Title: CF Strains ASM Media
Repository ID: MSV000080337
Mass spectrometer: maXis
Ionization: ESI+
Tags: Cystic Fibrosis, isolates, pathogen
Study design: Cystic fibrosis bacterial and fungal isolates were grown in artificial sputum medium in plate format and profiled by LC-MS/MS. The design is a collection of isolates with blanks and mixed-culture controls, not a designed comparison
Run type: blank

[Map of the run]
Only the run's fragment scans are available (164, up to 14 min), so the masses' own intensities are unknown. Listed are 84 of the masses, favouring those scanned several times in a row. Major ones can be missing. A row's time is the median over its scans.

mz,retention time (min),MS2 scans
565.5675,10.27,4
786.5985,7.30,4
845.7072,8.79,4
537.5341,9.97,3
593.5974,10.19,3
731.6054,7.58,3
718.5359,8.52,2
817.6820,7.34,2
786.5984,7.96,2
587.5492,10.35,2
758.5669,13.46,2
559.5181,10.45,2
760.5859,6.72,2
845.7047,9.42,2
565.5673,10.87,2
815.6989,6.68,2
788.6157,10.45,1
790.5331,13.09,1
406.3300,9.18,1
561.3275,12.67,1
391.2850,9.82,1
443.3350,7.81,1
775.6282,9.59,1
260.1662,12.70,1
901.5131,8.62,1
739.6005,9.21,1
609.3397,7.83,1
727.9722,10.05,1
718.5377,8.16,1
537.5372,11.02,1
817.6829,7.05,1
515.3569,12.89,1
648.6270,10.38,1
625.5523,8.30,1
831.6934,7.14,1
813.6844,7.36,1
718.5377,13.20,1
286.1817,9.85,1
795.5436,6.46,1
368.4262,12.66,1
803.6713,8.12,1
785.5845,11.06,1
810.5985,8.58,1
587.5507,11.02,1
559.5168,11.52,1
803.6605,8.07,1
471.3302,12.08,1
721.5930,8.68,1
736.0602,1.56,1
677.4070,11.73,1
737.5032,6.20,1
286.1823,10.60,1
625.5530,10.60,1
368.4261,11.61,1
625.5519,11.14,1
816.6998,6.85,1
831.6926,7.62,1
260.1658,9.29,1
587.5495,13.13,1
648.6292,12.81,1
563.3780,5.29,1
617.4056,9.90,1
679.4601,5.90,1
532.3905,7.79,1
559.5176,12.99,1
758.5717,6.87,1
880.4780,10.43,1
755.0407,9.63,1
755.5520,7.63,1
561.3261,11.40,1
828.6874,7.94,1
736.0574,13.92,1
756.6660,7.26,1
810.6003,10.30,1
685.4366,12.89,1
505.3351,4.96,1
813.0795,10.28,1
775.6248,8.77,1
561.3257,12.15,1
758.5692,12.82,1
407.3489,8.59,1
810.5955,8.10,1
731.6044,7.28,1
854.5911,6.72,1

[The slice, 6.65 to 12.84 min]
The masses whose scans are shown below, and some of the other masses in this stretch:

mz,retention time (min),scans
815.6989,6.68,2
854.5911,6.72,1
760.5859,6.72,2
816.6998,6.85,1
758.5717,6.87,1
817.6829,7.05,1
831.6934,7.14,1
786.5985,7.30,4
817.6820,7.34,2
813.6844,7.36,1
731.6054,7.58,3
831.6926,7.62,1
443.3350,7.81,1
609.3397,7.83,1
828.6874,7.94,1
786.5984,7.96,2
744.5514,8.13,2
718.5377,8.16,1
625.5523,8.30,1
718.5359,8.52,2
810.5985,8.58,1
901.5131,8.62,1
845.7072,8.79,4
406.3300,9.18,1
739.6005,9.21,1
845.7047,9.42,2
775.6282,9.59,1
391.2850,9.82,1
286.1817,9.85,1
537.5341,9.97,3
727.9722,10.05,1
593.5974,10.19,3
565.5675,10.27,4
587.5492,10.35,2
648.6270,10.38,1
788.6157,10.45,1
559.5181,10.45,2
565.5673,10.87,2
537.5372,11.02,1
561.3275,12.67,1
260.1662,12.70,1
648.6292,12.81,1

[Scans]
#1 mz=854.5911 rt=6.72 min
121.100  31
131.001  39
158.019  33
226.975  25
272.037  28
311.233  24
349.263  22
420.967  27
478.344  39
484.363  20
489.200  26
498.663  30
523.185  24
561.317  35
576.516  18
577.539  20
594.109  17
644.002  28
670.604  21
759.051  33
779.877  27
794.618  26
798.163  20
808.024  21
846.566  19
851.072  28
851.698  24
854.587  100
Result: Best ion formula, uncertain: C45H86NNaO10P+. This ion alone may not settle the call.

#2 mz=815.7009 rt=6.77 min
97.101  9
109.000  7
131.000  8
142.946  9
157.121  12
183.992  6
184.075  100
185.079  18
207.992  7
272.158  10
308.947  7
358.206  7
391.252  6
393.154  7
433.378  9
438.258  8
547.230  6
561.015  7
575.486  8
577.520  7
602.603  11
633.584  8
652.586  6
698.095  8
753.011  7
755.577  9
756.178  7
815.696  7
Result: [M+H]+ of SM 42:1;O2, C47H95N2O6P (rule-based lipid annotation).
Peaks:
- 97.101 = C7H13+
- 575.486 = C32H68N2O4P+
- 815.696 = precursor

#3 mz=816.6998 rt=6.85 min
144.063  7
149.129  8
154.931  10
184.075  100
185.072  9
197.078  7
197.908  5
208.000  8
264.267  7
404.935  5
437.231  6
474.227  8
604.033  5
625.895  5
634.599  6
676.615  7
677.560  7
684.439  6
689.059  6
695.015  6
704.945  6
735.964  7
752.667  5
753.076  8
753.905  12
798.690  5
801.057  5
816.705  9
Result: Likely the lipid SM 41:2;O2 (C46H91N2O6P, [M+NH4]+). (p = 0.74).
Peaks:
- 149.129 = C6H17N2O2+
- 264.267 = C18H34N+
- 677.560 = C37H78N2O6P+
- 798.690 = C46H93N3O5P+ (loss of H2O)
- 816.705 = precursor

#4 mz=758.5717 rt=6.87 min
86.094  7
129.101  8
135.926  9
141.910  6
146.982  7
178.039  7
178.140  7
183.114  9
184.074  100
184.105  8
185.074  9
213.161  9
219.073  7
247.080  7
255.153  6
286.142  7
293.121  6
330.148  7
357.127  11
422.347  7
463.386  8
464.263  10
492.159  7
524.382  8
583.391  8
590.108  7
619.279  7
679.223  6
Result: Likely the lipid PC 34:2 (C42H80NO8P, [M+H]+). (p = 0.74).
Peaks:
- 183.114 = C7H20O3P+
- 184.074 = C5H15NO4P+

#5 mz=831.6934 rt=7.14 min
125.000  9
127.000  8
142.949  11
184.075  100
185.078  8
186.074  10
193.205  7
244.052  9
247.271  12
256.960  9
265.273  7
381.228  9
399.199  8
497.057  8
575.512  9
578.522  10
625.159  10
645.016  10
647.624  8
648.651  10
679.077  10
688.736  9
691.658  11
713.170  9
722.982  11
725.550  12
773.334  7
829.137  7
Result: Ion C47H96N2O7P+, likely [M+NH4]+ of C47H92NO7P; structure open. (p = 0.74).
Peaks:
- 125.000 = C2H6O4P+

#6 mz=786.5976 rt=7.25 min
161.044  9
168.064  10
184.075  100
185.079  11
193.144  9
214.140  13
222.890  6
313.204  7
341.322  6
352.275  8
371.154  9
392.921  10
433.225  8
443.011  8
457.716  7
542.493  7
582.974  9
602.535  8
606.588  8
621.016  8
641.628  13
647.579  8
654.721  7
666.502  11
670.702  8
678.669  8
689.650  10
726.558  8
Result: Fragments are those of a phosphatidylcholine. Mass fits PC 36:2, C44H84NO8P, as [M+H]+.
Peaks:
- 161.044 = C6H9O5+
- 193.144 = C9H21O4+
- 341.322 = C25H41+
- 542.493 = C36H64NO2+
- 666.502 = C35H73NO8P+

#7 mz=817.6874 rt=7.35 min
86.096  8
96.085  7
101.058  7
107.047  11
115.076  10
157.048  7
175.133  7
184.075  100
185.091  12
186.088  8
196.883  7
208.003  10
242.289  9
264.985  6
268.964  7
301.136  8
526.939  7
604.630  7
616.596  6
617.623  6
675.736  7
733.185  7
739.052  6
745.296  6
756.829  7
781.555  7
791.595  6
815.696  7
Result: Best ion formula, uncertain: C46H94N2O7P+. This scan alone may not settle the call. (p = 0.72).
Peaks:
- 86.096 = C5H12N+
- 115.076 = C6H11O2+
- 157.048 = C7H9O4+
- 175.133 = C9H19O3+
- 185.091 = C8H13N2O3+
- 186.088 = C5H17NO4P+
- 617.623 = C42H81O2+

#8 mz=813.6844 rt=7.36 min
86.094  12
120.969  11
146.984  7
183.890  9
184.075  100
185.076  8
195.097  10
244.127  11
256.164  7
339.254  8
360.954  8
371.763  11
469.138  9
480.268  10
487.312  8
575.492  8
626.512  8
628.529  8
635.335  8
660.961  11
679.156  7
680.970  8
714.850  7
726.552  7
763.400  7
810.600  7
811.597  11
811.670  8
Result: Ion C47H94N2O6P+, likely [M+H]+ of C47H93N2O6P; structure open. (p = 0.74). Class: Sphingolipids.
Peaks:
- 120.969 = C2H2O4P+
- 146.984 = C4H4O4P+
- 575.492 = C32H68N2O4P+

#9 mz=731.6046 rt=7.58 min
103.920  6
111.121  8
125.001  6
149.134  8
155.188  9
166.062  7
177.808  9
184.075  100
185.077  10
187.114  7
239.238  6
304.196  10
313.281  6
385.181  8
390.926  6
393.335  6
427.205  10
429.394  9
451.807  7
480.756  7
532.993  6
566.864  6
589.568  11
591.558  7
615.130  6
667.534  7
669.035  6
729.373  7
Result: Fragments are those of a sphingomyelin. Mass fits SM 36:1;O2, C41H83N2O6P, as [M+H]+.
Peaks:
- 125.001 = C2H6O4P+
- 166.062 = C5H13NO3P+
- 184.075 = C12H10NO+
- 239.238 = C16H31O+
- 591.558 = C34H76N2O3P+

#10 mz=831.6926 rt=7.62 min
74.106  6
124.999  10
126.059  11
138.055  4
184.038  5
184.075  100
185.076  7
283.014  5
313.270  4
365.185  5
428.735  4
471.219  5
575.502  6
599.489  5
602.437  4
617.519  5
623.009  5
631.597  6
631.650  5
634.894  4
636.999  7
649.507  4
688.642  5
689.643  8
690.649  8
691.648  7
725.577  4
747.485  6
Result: Best ion formula, uncertain: C47H96N2O7P+. (p = 0.74).
Peaks:
- 138.055 = C7H8NO2+
- 631.650 = C42H83N2O+
- 690.649 = C41H89NO4P+

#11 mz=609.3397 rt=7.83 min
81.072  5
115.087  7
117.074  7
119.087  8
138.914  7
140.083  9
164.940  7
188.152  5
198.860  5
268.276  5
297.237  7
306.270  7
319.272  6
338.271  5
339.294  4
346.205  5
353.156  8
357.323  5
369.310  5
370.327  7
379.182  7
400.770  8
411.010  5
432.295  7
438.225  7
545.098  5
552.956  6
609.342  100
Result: Best ion formula, uncertain: C34H50NaO8+. This ion alone may not settle the call.

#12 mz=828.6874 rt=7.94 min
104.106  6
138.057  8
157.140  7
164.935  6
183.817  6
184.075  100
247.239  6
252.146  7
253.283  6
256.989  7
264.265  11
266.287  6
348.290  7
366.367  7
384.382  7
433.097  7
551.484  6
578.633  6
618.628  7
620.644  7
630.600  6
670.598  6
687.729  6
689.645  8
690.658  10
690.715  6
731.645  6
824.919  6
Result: [M+H]+ of PC O-40:2, C48H94NO7P (rule-based lipid annotation).
Peaks:
- 104.106 = C5H14NO+
- 184.075 = C12H10NO+
- 348.290 = C22H38NO2+
- 384.382 = C24H50NO2+
- 689.645 = C45H85O4+
- 690.658 = C41H89NO4P+
- 690.715 = C46H92NO2+
- 731.645 = C47H88O3P+

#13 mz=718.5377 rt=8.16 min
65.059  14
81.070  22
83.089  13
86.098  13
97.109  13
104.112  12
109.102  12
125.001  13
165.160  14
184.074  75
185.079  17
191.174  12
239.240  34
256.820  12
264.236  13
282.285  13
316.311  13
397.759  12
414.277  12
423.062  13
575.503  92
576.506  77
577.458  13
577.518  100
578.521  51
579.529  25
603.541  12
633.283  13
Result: The ion is C39H77NO8P+. (p = 0.99). Class: Glycerophospholipids.
Peaks:
- 81.070 = C6H9+
- 109.102 = C8H13+
- 125.001 = C2H6O4P+
- 414.277 = C22H41NO4P+
- 575.503 = C37H67O4+
- 577.458 = C32H66O6P+
- 577.518 = C37H69O4+

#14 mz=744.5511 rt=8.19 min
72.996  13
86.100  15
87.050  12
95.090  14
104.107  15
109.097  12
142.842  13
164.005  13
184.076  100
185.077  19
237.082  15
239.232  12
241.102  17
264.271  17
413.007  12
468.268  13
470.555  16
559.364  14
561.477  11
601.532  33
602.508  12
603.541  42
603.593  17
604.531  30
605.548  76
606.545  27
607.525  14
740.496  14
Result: Level 3: PE 36:2 | C41H78NO8P | [M+H]+.
Peaks:
- 241.102 = C19H13+
- 468.268 = C21H43NO8P+
- 601.532 = C36H74O4P+
- 604.531 = C38H70NO4+
- 605.548 = C39H73O4+
- 606.545 = C38H72NO4+

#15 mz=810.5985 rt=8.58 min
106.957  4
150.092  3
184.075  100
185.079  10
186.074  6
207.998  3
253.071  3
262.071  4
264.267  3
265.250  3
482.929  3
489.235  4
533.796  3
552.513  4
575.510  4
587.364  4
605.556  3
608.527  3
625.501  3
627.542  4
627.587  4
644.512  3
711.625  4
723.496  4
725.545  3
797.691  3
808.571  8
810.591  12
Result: Lipid: PC 38:4 (C46H84NO8P, [M+H]+). Sum composition; the individual chains are not resolved.
Peaks:
- 723.496 = C41H72O8P+ (loss of C5H13N)

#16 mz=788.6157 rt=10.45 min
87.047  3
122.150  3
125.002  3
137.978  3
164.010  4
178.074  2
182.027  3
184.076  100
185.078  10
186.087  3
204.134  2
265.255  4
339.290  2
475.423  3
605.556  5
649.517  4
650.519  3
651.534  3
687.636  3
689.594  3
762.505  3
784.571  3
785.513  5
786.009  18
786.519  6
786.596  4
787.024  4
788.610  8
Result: Ion C44H87NO8P+, likely [M+H]+ of C44H86NO8P; structure open. (p = 0.91). Class: Glycerophospholipids.
Peaks:
- 184.076 = C12H10NO+
- 788.610 = precursor

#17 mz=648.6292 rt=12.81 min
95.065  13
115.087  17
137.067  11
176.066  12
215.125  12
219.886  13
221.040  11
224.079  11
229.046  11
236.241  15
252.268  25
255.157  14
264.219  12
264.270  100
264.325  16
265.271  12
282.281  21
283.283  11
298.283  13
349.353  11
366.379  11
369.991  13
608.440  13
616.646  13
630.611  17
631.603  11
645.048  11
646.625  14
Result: The fragments point to ceramide: Cer 18:1;O2/24:1, C42H81NO3, [M+H]+. Double-bond positions are not determined.
Peaks:
- 252.268 = C17H34N+
- 264.270 = C18H34N+
- 282.281 = C18H36NO+
- 631.603 = C42H79O3+ (loss of NH3)

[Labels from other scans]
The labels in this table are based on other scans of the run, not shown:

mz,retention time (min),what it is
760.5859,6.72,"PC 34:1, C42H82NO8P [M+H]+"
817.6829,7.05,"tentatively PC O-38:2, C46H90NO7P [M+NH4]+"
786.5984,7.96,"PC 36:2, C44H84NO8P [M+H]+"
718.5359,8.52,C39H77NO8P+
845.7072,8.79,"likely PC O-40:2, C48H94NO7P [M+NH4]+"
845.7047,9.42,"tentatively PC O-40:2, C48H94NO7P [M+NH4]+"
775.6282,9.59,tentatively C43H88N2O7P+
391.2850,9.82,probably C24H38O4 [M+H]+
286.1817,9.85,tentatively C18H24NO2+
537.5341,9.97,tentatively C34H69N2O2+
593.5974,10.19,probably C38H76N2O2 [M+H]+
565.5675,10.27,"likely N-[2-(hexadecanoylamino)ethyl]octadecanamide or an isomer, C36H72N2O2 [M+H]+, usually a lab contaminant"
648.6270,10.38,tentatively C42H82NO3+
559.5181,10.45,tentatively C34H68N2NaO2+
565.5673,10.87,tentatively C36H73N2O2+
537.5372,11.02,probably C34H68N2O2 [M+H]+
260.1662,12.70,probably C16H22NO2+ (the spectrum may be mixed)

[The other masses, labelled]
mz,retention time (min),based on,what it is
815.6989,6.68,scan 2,"SM 42:1;O2, C47H95N2O6P [M+H]+"
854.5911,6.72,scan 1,tentatively C45H86NNaO10P+
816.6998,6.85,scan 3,"likely SM 41:2;O2, C46H91N2O6P [M+NH4]+"
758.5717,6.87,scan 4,"likely PC 34:2, C42H80NO8P [M+H]+"
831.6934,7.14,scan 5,probably C47H92NO7P [M+NH4]+
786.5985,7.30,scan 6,"PC 36:2, C44H84NO8P [M+H]+"
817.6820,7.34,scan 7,tentatively C46H94N2O7P+
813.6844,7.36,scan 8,probably C47H93N2O6P [M+H]+
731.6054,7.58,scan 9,"SM 36:1;O2, C41H83N2O6P [M+H]+"
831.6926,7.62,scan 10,tentatively C47H96N2O7P+
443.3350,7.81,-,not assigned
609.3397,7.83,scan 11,tentatively C34H50NaO8+
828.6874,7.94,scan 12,"PC O-40:2, C48H94NO7P [M+H]+"
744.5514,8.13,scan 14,"PE 36:2, C41H78NO8P [M+H]+"
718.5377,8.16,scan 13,C39H77NO8P+
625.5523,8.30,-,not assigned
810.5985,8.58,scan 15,"PC 38:4, C46H84NO8P [M+H]+"
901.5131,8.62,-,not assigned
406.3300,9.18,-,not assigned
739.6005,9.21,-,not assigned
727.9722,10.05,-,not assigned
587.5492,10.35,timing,"probably [M+Na]+ of the molecule that gives 565.5675 (likely N-[2-(hexadecanoylamino)ethyl]octadecanamide or an isomer), usually a lab contaminant"
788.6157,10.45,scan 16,probably C44H86NO8P [M+H]+
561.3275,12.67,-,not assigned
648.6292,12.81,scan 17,"Cer 18:1;O2/24:1, C42H81NO3 [M+H]+"

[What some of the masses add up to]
- At 10.27 min, 2 masses probably come from one molecule, likely N-[2-(hexadecanoylamino)ethyl]octadecanamide or an isomer (C36H72N2O2), usually a lab contaminant: 565.5675 [M+H]+ and 587.5492 [M+Na]+.